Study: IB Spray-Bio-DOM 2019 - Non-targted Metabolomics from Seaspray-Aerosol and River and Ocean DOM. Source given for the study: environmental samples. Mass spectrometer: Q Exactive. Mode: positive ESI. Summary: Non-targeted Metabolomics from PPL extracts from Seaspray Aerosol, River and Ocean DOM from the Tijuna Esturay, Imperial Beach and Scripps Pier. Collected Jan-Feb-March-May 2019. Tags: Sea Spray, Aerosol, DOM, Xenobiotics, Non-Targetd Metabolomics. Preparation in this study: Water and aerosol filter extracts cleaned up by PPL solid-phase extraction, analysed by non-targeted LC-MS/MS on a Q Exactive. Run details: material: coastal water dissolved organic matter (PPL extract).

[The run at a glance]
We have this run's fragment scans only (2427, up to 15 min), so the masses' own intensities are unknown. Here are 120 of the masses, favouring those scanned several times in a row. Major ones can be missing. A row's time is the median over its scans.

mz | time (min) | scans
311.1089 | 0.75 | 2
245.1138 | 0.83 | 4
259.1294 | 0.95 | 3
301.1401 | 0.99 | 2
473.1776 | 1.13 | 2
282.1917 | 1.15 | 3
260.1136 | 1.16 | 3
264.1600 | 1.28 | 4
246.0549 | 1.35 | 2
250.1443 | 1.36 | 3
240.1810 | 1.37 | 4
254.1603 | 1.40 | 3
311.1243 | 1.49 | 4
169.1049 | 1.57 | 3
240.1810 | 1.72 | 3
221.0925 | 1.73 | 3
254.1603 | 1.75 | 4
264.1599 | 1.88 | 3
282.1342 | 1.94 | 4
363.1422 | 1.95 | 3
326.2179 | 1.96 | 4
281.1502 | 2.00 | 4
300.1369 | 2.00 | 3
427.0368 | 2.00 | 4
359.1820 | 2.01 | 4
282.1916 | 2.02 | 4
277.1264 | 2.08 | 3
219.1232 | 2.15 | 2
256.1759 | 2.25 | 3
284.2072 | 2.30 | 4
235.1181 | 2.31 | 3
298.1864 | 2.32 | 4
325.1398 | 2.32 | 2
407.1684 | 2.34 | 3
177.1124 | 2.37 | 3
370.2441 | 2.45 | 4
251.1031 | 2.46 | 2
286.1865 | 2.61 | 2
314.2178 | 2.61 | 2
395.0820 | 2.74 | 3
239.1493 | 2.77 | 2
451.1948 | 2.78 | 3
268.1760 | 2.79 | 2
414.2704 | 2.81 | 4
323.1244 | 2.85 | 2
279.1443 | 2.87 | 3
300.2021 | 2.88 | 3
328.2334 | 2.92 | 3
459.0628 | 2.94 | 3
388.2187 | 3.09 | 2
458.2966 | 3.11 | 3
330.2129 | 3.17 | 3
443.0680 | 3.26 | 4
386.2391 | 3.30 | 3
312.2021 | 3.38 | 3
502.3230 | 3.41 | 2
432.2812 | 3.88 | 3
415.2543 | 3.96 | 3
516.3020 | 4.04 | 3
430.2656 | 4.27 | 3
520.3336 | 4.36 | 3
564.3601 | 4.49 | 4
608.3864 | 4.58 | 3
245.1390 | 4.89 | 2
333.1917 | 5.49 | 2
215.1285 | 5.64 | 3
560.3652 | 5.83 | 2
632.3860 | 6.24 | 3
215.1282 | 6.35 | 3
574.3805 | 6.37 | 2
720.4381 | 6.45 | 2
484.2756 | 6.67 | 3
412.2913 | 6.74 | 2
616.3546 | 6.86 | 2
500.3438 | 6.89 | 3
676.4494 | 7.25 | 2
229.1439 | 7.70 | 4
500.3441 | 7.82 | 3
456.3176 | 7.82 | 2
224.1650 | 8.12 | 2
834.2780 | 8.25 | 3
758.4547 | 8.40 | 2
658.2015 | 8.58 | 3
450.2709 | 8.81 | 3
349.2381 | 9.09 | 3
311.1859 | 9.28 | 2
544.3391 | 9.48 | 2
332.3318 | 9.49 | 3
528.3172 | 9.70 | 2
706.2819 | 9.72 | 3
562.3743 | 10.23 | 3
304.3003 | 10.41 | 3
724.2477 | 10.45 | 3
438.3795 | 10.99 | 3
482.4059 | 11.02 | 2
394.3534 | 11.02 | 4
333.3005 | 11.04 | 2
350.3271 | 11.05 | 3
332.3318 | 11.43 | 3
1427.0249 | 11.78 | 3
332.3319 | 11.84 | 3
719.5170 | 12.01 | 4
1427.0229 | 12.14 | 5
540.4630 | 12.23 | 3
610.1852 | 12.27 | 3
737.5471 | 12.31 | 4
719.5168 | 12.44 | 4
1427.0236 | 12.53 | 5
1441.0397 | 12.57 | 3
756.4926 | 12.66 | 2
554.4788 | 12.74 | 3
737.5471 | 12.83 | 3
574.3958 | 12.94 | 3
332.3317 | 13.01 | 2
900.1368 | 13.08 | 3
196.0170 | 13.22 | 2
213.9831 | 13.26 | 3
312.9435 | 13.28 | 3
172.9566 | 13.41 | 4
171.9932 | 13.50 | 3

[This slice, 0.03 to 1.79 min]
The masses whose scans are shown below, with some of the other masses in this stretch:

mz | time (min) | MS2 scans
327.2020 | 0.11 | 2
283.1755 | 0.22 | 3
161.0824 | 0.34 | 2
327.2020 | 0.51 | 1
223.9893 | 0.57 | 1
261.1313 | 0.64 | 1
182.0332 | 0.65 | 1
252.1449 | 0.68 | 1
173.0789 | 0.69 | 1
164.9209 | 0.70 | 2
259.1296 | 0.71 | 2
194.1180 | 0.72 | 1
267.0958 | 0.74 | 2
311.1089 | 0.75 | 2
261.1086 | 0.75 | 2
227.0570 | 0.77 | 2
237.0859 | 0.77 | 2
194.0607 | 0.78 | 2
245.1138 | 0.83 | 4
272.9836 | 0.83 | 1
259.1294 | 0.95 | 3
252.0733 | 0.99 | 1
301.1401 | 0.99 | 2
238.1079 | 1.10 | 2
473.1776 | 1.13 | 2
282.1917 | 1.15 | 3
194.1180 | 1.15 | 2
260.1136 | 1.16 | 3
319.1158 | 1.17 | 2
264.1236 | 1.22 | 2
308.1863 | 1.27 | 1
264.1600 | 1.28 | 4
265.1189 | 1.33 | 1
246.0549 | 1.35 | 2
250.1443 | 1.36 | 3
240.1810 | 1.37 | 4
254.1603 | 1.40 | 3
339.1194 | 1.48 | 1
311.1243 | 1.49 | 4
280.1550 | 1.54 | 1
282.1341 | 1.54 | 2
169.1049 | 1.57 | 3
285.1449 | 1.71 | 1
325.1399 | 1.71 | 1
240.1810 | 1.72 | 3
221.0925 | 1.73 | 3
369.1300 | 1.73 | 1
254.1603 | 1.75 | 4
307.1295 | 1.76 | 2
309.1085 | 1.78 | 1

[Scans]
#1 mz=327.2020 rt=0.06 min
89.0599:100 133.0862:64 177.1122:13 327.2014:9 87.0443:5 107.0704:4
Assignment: C14H30O8, seen as [M+H]+; assigned to heptaethylene glycol, OCCOCCOCCOCCOCCOCCOCCO. Likely class: Organooxygen compounds.
Structure candidates for C14H30O8 [M+H]+, most likely first: heptaethylene glycol, OCCOCCOCCOCCOCCOCCOCCO 98% | not listed 2%
Annotated peaks: 87.0443: C4H7O2+ | 89.0599: C4H9O2+ | 107.0704: C4H11O3+ | 177.1122: C8H17O4+ | 327.2014: C14H31O8+ (precursor)

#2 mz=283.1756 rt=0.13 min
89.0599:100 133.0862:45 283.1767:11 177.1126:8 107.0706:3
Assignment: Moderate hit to Hexaethylene glycol, O(CCOCCOCCO)CCOCCOCCO; C12H26O7 as [M+H]+. The formula is firmer than the structure. Compound class: Organic oxygen compounds > Organooxygen compounds.
Annotated peaks: 89.0599: C4H9O2+ | 177.1126: C8H17O4+ | 283.1767: C12H27O7+ (precursor)

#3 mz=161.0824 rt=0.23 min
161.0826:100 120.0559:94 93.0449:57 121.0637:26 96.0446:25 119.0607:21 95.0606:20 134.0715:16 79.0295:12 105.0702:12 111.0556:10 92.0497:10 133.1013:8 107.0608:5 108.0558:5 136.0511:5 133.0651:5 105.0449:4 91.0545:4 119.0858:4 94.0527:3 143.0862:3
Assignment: Composition C8H9N4+; not identified further.
Annotated peaks: 79.0295: C4H3N2+ (loss of C4H6N2) | 92.0497: C6H6N+ (loss of C2H3N3) | 93.0449: C5H5N2+ (loss of C3H4N2) | 95.0606: C5H7N2+ (loss of C3H2N2) | 105.0449: C6H5N2+ (loss of C2H4N2) | 107.0608: C6H7N2+ (loss of C2H2N2) | 108.0558: C5H6N3+ (loss of C3H3N) | 119.0607: C7H7N2+ (loss of CH2N2) | 120.0559: C6H6N3+ (loss of C2H3N) | 121.0637: C6H7N3+• | 134.0715: C7H8N3+ (loss of HCN) | 161.0826: C8H9N4+ (precursor)

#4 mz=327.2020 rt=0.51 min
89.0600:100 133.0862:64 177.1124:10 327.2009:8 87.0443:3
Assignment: C14H30O8, seen as [M+H]+; assigned to heptaethylene glycol, OCCOCCOCCOCCOCCOCCOCCO. Likely class: Organooxygen compounds.
Structure candidates for C14H30O8 [M+H]+, most likely first: heptaethylene glycol, OCCOCCOCCOCCOCCOCCOCCO 97% | not listed 3%
Annotated peaks: 89.0600: C4H9O2+ | 177.1124: C8H17O4+ | 327.2009: C14H31O8+ (precursor)

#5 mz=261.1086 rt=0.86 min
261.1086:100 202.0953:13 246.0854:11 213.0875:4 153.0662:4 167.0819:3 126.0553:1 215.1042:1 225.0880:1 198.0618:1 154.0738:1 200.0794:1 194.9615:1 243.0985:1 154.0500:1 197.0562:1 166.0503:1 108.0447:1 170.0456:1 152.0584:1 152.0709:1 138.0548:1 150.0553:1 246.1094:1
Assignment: Ion C10H17N2O6+, likely [M+H]+ of C10H16N2O6; structure open. Likely class: Carboxylic acids and derivatives.
Structure candidates for C10H16N2O6 [M+H]+, most likely first: COC1=C(N)CC(O)(CO)C(O)C1=NCC(=O)O (in silico) 12% | COC1=C(N)C(O)C(O)(CO)CC1=NCC(=O)O (in silico) 7% | not listed 81%
Annotated peaks: 108.0447: C6H6NO+ | 126.0553: C6H8NO2+ | 138.0548: C7H8NO2+ | 150.0553: C8H8NO2+ | 152.0709: C8H10NO2+ | 153.0662: C7H9N2O2+ | 154.0500: C7H8NO3+ | 166.0503: C8H8NO3+ | 167.0819: C8H11N2O2+ (loss of C2H6O4) | 170.0456: C7H8NO4+ (loss of C3H9NO2) | 197.0562: C8H9N2O4+ | 213.0875: C9H13N2O4+ (loss of CH4O2) | 225.0880: C10H13N2O4+ (loss of 2 H2O) | 243.0985: C10H15N2O5+ (loss of H2O) | 246.0854: C9H14N2O6+• | 261.1086: C10H17N2O6+ (precursor)

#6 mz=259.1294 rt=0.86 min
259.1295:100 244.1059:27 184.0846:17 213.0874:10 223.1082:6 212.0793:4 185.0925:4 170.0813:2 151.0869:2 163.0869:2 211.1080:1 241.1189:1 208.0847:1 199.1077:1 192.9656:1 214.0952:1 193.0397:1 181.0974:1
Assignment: Ion C11H19N2O5+, likely [M+H]+ of C11H18N2O5; structure open.
Structure candidates for C11H18N2O5 [M+H]+, most likely first: aplysiapalythine C, CN=C1CC(O)(CO)CC(NCC(=O)O)=C1OC 29% | COC1=C(NC=C(O)CO)CC(O)(CO)CC1=N (in silico) 6% | not listed 65%
Annotated peaks: 151.0869: C8H11N2O+ | 163.0869: C9H11N2O+ | 170.0813: C8H12NO3+ (loss of C3H7NO2) | 184.0846: C8H12N2O3+• | 185.0925: C8H13N2O3+ (loss of C3H6O2) | 199.1077: C9H15N2O3+ (loss of C2H4O2) | 211.1080: C10H15N2O3+ (loss of CH4O2) | 212.0793: C9H12N2O4+• | 213.0874: C9H13N2O4+ (loss of C2H6O) | 223.1082: C11H15N2O3+ (loss of 2 H2O) | 241.1189: C11H17N2O4+ (loss of H2O) | 244.1059: C10H16N2O5+• | 259.1295: C11H19N2O5+ (precursor)

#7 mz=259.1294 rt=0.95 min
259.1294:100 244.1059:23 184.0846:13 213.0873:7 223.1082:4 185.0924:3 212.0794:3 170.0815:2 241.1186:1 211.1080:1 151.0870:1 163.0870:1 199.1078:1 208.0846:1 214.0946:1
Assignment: Ion C11H19N2O5+, likely [M+H]+ of C11H18N2O5; structure open.
Structure candidates for C11H18N2O5 [M+H]+, most likely first: aplysiapalythine C, CN=C1CC(O)(CO)CC(NCC(=O)O)=C1OC 29% | COC1=C(NC=C(O)CO)CC(O)(CO)CC1=N (in silico) 6% | not listed 65%
Annotated peaks: 151.0870: C8H11N2O+ | 163.0870: C9H11N2O+ | 170.0815: C8H12NO3+ (loss of C3H7NO2) | 184.0846: C8H12N2O3+• | 185.0924: C8H13N2O3+ (loss of C3H6O2) | 199.1078: C9H15N2O3+ (loss of C2H4O2) | 211.1080: C10H15N2O3+ (loss of CH4O2) | 212.0794: C9H12N2O4+• | 213.0873: C9H13N2O4+ (loss of C2H6O) | 223.1082: C11H15N2O3+ (loss of 2 H2O) | 241.1186: C11H17N2O4+ (loss of H2O) | 244.1059: C10H16N2O5+• | 259.1294: C11H19N2O5+ (precursor)

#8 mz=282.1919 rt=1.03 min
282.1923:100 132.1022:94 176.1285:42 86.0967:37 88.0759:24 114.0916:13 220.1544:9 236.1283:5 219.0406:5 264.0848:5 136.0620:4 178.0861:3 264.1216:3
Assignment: Ion C12H28NO6+, likely [M+H]+ of C12H27NO6; structure open.
Annotated peaks: 86.0967: C5H12N+ | 88.0759: C4H10NO+ | 114.0916: C6H12NO+ | 132.1022: C6H14NO2+ | 176.1285: C8H18NO3+ | 220.1544: C10H22NO4+ (loss of C2H6O2) | 282.1923: C12H28NO6+ (precursor)

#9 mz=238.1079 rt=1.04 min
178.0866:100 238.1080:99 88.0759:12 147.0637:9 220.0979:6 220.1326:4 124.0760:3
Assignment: Ion C12H16NO4+, likely [M+H]+ of C12H15NO4; structure open.
Annotated peaks: 88.0759: C4H10NO+ | 178.0866: C10H12NO2+ (loss of C2H4O2) | 220.0979: C12H14NO3+ (loss of H2O) | 238.1080: C12H16NO4+ (precursor)

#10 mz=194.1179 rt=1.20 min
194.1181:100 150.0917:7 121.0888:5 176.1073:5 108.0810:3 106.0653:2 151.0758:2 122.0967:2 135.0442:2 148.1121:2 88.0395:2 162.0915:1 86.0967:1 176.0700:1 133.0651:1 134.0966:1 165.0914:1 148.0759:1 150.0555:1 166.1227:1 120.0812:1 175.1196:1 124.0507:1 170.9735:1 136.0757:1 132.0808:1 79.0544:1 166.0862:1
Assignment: Composition C11H16NO2+; not identified further.
Annotated peaks: 79.0544: C6H7+ | 86.0967: C5H12N+ | 88.0395: C3H6NO2+ | 106.0653: C7H8N+ (loss of C4H8O2) | 108.0810: C7H10N+ (loss of C4H6O2) | 120.0812: C8H10N+ (loss of C3H6O2) | 121.0888: C8H11N+• | 122.0967: C8H12N+ (loss of C3H4O2) | 132.0808: C9H10N+ (loss of C2H6O2) | 133.0651: C9H9O+ (loss of C2H7NO) | 134.0966: C9H12N+ (loss of C2H4O2) | 135.0442: C8H7O2+ (loss of C3H9N) | 136.0757: C8H10NO+ (loss of C3H6O) | 148.0759: C9H10NO+ (loss of C2H6O) | 148.1121: C10H14N+ (loss of CH2O2) | 150.0555: C8H8NO2+ (loss of C3H8) | 150.0917: C9H12NO+ (loss of C2H4O) | 151.0758: C9H11O2+ (loss of C2H5N) | 162.0915: C10H12NO+ (loss of CH4O) | 165.0914: C10H13O2+ (loss of CH3N) | 166.0862: C9H12NO2+ (loss of C2H4) | 166.1227: C10H16NO+ (loss of CO) | 176.1073: C11H14NO+ (loss of H2O) | 194.1181: C11H16NO2+ (precursor)

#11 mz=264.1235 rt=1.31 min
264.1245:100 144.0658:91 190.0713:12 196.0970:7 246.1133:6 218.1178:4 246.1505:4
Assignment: Composition C14H18NO4+; not identified further.
Annotated peaks: 144.0658: C6H10NO3+ | 196.0970: C10H14NO3+ (loss of C4H4O) | 218.1178: C13H16NO2+ (loss of CH2O2) | 246.1133: C14H16NO3+ (loss of H2O) | 264.1245: C14H18NO4+ (precursor)

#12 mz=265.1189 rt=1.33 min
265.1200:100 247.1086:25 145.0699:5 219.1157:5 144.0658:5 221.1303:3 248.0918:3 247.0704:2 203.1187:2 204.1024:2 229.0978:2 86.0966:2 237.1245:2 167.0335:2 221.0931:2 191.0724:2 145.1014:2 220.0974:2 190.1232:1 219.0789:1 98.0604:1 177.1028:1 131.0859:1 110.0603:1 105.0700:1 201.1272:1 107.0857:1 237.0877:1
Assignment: Composition C13H17N2O4+; not identified further.
Annotated peaks: 86.0966: C5H12N+ | 98.0604: C5H8NO+ | 105.0700: C8H9+ | 107.0857: C8H11+ | 110.0603: C6H8NO+ | 131.0859: C10H11+ | 144.0658: C6H10NO3+ | 145.1014: C11H13+ | 167.0335: C8H7O4+ (loss of C5H10N2) | 177.1028: C10H13N2O+ (loss of C3H4O3) | 190.1232: C12H16NO+ (loss of CHNO3) | 203.1187: C12H15N2O+ (loss of CH2O3) | 204.1024: C12H14NO2+ (loss of CH3NO2) | 220.0974: C12H14NO3+ (loss of CH3NO) | 221.0931: C11H13N2O3+ (loss of C2H4O) | 229.0978: C13H13N2O2+ (loss of 2 H2O) | 237.0877: C11H13N2O4+ (loss of C2H4) | 237.1245: C12H17N2O3+ (loss of CO) | 247.1086: C13H15N2O3+ (loss of H2O) | 248.0918: C13H14NO4+ (loss of NH3) | 265.1200: C13H17N2O4+ (precursor)

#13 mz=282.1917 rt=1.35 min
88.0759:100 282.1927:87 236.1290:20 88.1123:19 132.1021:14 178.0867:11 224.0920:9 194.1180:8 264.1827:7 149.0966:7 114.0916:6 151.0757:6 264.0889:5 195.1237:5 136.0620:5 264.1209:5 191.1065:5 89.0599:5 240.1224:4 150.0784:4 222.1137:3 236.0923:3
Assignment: Ion C12H28NO6+, likely [M+H]+ of C12H27NO6; structure open.
Structure candidates for C12H27NO6 [M+H]+, most likely first: NCCOCCOCCOCCOCCOCCO 22% | OCCNCCOCCOCCOCCOCCO 9% | not listed 69%
Annotated peaks: 88.0759: C4H10NO+ | 88.1123: C5H14N+ | 89.0599: C4H9O2+ | 114.0916: C6H12NO+ | 132.1021: C6H14NO2+ | 149.0966: C10H13O+ | 151.0757: C9H11O2+ | 194.1180: C11H16NO2+ | 195.1237: C8H19O5+ (loss of C4H9NO) | 282.1927: C12H28NO6+ (precursor)

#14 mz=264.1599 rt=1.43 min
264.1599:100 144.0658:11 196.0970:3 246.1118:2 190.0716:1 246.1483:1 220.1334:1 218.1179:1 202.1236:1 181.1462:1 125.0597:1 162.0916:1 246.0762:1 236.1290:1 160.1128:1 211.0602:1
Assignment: Tentative composition C15H22NO3+.
Annotated peaks: 125.0597: C7H9O2+ | 144.0658: C6H10NO3+ | 160.1128: C11H14N+ | 162.0916: C10H12NO+ | 196.0970: C10H14NO3+ (loss of C5H8) | 202.1236: C13H16NO+ (loss of C2H6O2) | 218.1179: C13H16NO2+ (loss of C2H6O) | 220.1334: C13H18NO2+ (loss of C2H4O) | 236.1290: C13H18NO3+ (loss of C2H4) | 264.1599: C15H22NO3+ (precursor)

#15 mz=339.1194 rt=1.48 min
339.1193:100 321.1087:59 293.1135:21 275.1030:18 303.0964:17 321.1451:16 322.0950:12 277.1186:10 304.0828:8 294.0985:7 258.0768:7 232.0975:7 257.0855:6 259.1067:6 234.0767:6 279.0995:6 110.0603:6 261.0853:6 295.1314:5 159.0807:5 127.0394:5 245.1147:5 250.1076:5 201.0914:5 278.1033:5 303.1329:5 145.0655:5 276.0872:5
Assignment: Ion C15H19N2O7+, likely [M+H]+ of C15H18N2O7; structure open.
Annotated peaks: 110.0603: C6H8NO+ | 127.0394: C6H7O3+ | 145.0655: C10H9O+ | 159.0807: C11H11O+ | 201.0914: C13H13O2+ | 232.0975: C13H14NO3+ | 234.0767: C12H12NO4+ | 250.1076: C13H16NO4+ (loss of C2H3NO3) | 258.0768: C14H12NO4+ | 275.1030: C14H15N2O4+ (loss of CH2O2 + H2O) | 276.0872: C14H14NO5+ (loss of CH5NO2) | 277.1186: C14H17N2O4+ (loss of CH2O3) | 278.1033: C14H16NO5+ (loss of CH3NO2) | 293.1135: C14H17N2O5+ (loss of CH2O2) | 294.0985: C14H16NO6+ (loss of CH3NO) | 304.0828: C15H14NO6+ (loss of H2O + NH3) | 321.1087: C15H17N2O6+ (loss of H2O) | 339.1193: C15H19N2O7+ (precursor)

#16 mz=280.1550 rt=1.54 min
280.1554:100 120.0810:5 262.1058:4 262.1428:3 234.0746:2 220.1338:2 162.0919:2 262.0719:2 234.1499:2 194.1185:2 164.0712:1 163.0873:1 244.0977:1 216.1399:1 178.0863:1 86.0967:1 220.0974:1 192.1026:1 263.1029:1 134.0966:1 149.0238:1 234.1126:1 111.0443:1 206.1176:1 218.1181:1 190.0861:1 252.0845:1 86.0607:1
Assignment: Composition C15H22NO4+; not identified further.
Annotated peaks: 86.0607: C4H8NO+ | 86.0967: C5H12N+ | 111.0443: C6H7O2+ | 120.0810: C8H10N+ | 134.0966: C9H12N+ | 149.0238: C8H5O3+ | 162.0919: C10H12NO+ | 164.0712: C9H10NO2+ | 178.0863: C10H12NO2+ | 190.0861: C11H12NO2+ (loss of C4H10O2) | 192.1026: C11H14NO2+ (loss of C4H8O2) | 194.1185: C11H16NO2+ (loss of C4H6O2) | 206.1176: C12H16NO2+ (loss of C3H6O2) | 218.1181: C13H16NO2+ (loss of C2H6O2) | 220.0974: C12H14NO3+ (loss of C3H8O) | 220.1338: C13H18NO2+ (loss of C2H4O2) | 234.1126: C13H16NO3+ (loss of C2H6O) | 234.1499: C14H20NO2+ (loss of CH2O2) | 280.1554: C15H22NO4+ (precursor)

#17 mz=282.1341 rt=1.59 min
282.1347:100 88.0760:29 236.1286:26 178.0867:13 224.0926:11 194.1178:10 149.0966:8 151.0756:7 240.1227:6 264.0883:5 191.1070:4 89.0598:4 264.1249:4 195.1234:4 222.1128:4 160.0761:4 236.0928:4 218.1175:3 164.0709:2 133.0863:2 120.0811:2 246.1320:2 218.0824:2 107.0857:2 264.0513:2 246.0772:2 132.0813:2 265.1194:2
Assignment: Ion C14H20NO5+, likely [M+H]+ of C14H19NO5; structure open.
Annotated peaks: 88.0760: C4H10NO+ | 89.0598: C4H9O2+ | 107.0857: C8H11+ | 120.0811: C8H10N+ | 132.0813: C9H10N+ | 149.0966: C10H13O+ | 151.0756: C9H11O2+ | 160.0761: C10H10NO+ | 164.0709: C9H10NO2+ | 178.0867: C10H12NO2+ | 191.1070: C12H15O2+ (loss of C2H5NO3) | 194.1178: C11H16NO2+ (loss of C3H4O3) | 218.0824: C12H12NO3+ | 218.1175: C13H16NO2+ (loss of CH2O2 + H2O) | 222.1128: C12H16NO3+ (loss of C2H4O2) | 224.0926: C11H14NO4+ (loss of C3H6O) | 236.0928: C12H14NO4+ (loss of C2H6O) | 236.1286: C13H18NO3+ (loss of CH2O2) | 240.1227: C12H18NO4+ (loss of C2H2O) | 282.1347: C14H20NO5+ (precursor)

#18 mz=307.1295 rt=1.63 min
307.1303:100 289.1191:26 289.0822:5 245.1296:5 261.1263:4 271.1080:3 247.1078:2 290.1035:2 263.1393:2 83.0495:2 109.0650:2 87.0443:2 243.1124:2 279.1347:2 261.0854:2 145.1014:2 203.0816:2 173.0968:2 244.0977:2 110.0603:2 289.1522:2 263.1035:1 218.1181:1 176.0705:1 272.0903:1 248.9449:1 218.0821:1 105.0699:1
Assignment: Composition C15H19N2O5+; not identified further.
Annotated peaks: 83.0495: C5H7O+ | 87.0443: C4H7O2+ | 105.0699: C8H9+ | 109.0650: C7H9O+ | 110.0603: C6H8NO+ | 145.1014: C11H13+ | 173.0968: C12H13O+ | 176.0705: C10H10NO2+ | 203.0816: C11H11N2O2+ | 218.0821: C12H12NO3+ (loss of C3H7NO2) | 218.1181: C13H16NO2+ (loss of C2H3NO3) | 243.1124: C14H15N2O2+ (loss of CH2O2 + H2O) | 244.0977: C14H14NO3+ (loss of CH5NO2) | 245.1296: C14H17N2O2+ (loss of CH2O3) | 247.1078: C13H15N2O3+ (loss of C2H4O2) | 263.1035: C13H15N2O4+ (loss of C2H4O) | 263.1393: C14H19N2O3+ (loss of CO2) | 271.1080: C15H15N2O3+ (loss of 2 H2O) | 279.1347: C14H19N2O4+ (loss of CO) | 289.1191: C15H17N2O4+ (loss of H2O) | 290.1035: C15H16NO5+ (loss of NH3) | 307.1303: C15H19N2O5+ (precursor)

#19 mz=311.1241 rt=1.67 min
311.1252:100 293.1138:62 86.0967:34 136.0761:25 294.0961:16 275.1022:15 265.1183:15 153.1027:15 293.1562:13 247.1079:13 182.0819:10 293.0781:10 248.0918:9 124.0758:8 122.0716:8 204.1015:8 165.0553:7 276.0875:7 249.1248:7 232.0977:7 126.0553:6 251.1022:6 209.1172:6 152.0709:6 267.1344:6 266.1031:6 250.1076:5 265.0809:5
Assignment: Ion C14H19N2O6+, likely [M+H]+ of C14H18N2O6; structure open.
Annotated peaks: 86.0967: C5H12N+ | 124.0758: C7H10NO+ | 126.0553: C6H8NO2+ | 136.0761: C8H10NO+ | 152.0709: C8H10NO2+ | 153.1027: C8H13N2O+ | 165.0553: C9H9O3+ | 182.0819: C9H12NO3+ | 204.1015: C12H14NO2+ | 209.1172: C12H17O3+ | 232.0977: C13H14NO3+ (loss of CH5NO3) | 247.1079: C13H15N2O3+ (loss of CH2O2 + H2O) | 248.0918: C13H14NO4+ (loss of CH5NO2) | 249.1248: C13H17N2O3+ (loss of CH2O3) | 250.1076: C13H16NO4+ (loss of CH3NO2) | 251.1022: C12H15N2O4+ (loss of C2H4O2) | 265.1183: C13H17N2O4+ (loss of CH2O2) | 266.1031: C13H16NO5+ (loss of CH3NO) | 267.1344: C13H19N2O4+ (loss of CO2) | 275.1022: C14H15N2O4+ (loss of 2 H2O) | 276.0875: C14H14NO5+ (loss of H2O + NH3) | 293.1138: C14H17N2O5+ (loss of H2O) | 311.1252: C14H19N2O6+ (precursor)

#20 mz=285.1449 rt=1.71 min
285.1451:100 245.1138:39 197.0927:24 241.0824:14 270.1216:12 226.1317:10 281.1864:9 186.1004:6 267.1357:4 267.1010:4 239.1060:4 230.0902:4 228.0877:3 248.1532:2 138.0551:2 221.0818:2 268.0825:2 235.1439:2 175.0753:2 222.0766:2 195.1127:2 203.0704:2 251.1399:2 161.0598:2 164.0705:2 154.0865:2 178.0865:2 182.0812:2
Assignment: Ion C13H21N2O5+, likely [M+H]+ of C13H20N2O5; structure open. Likely class: Carboxylic acids and derivatives.
Structure candidates for C13H20N2O5 [M+H]+, most likely first: Palythene, CC=CNC1=C(OC)C(=NCC(=O)O)CC(O)(CO)C1 48% | not listed 52%
Annotated peaks: 138.0551: C7H8NO2+ | 154.0865: C8H12NO2+ | 161.0598: C10H9O2+ | 164.0705: C9H10NO2+ | 175.0753: C11H11O2+ | 178.0865: C10H12NO2+ | 182.0812: C9H12NO3+ | 195.1127: C10H15N2O2+ (loss of C3H6O3) | 197.0927: C9H13N2O3+ (loss of C4H8O2) | 203.0704: C12H11O3+ | 221.0818: C12H13O4+ | 222.0766: C11H12NO4+ | 226.1317: C11H18N2O3+• | 228.0877: C10H14NO5+ (loss of C3H7N) | 241.0824: C10H13N2O5+ (loss of C3H8) | 245.1138: C10H17N2O5+ (loss of C3H4) | 270.1216: C12H18N2O5+• | 285.1451: C13H21N2O5+ (precursor)

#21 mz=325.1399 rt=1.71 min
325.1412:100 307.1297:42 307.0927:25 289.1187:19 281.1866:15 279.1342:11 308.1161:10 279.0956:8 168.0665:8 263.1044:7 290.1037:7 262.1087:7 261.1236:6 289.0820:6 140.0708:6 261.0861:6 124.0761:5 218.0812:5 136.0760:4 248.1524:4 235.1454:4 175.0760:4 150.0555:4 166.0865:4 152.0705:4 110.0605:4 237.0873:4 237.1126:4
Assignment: Composition C15H21N2O6+; not identified further.
Annotated peaks: 110.0605: C6H8NO+ | 124.0761: C7H10NO+ | 136.0760: C8H10NO+ | 140.0708: C7H10NO2+ | 150.0555: C8H8NO2+ | 152.0705: C8H10NO2+ | 166.0865: C9H12NO2+ | 168.0665: C8H10NO3+ | 175.0760: C11H11O2+ | 218.0812: C12H12NO3+ | 235.1454: C13H19N2O2+ (loss of C2H2O4) | 237.0873: C11H13N2O4+ (loss of C4H8O2) | 237.1126: C13H17O4+ (loss of C2H4N2O2) | 261.1236: C14H17N2O3+ (loss of CH2O2 + H2O) | 262.1087: C14H16NO4+ (loss of CH5NO2) | 279.1342: C14H19N2O4+ (loss of CH2O2) | 289.1187: C15H17N2O4+ (loss of 2 H2O) | 290.1037: C15H16NO5+ (loss of H2O + NH3) | 307.1297: C15H19N2O5+ (loss of H2O) | 325.1412: C15H21N2O6+ (precursor)

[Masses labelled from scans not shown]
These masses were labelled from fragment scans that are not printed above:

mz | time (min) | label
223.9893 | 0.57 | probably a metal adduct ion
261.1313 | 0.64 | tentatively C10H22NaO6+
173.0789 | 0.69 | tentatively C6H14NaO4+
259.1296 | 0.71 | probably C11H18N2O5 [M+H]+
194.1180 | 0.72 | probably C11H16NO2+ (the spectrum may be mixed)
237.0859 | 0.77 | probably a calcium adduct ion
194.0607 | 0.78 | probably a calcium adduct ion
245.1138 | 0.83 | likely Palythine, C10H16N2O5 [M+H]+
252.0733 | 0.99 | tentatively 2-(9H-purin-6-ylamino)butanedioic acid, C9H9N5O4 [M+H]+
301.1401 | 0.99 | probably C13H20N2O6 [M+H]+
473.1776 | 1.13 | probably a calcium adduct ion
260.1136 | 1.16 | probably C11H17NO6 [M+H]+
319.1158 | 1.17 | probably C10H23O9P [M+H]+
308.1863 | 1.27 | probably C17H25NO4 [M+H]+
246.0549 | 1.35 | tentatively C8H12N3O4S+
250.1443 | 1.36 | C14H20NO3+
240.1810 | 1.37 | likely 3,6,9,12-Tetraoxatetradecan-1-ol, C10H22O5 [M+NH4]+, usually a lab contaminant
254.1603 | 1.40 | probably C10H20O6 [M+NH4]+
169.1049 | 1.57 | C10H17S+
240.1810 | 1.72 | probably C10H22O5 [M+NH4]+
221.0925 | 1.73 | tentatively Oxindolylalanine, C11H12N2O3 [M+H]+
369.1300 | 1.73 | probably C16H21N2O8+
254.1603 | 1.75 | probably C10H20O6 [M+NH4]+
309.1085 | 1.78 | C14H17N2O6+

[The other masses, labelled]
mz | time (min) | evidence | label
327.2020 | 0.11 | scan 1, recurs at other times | heptaethylene glycol, C14H30O8 [M+H]+, usually a lab contaminant (perhaps background, or a peak's tail)
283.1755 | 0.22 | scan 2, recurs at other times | tentatively Hexaethylene glycol or an isomer, C12H26O7 [M+H]+, usually a lab contaminant (perhaps background, or a peak's tail)
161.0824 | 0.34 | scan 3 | C8H9N4+
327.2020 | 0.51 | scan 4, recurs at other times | heptaethylene glycol, C14H30O8 [M+H]+, usually a lab contaminant (perhaps background, or a peak's tail)
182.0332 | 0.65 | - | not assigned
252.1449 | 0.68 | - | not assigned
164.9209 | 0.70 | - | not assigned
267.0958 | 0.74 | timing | probably [M+Na]+ of the molecule that gives 245.1138 (likely Palythine)
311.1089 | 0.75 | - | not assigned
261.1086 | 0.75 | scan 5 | probably C10H16N2O6 [M+H]+
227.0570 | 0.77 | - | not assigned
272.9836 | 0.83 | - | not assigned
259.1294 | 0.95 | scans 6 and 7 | probably C11H18N2O5 [M+H]+
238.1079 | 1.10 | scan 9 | probably C12H15NO4 [M+H]+
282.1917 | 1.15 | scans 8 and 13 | probably C12H27NO6 [M+H]+
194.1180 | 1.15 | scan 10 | C11H16NO2+
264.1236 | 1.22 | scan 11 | C14H18NO4+
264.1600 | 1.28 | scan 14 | tentatively C15H22NO3+
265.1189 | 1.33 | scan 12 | C13H17N2O4+
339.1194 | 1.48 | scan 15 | probably C15H18N2O7 [M+H]+
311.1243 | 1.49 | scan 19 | probably C14H18N2O6 [M+H]+
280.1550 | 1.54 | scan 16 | C15H22NO4+
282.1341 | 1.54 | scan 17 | probably C14H19NO5 [M+H]+
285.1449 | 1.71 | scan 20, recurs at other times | probably C13H20N2O5 [M+H]+ (perhaps background, or a peak's tail)
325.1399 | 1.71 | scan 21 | C15H21N2O6+
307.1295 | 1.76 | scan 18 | C15H19N2O5+

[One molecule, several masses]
- At 0.83 min, 2 masses probably come from one molecule, likely Palythine (C10H16N2O5): 245.1138 [M+H]+ and 267.0958 [M+Na]+.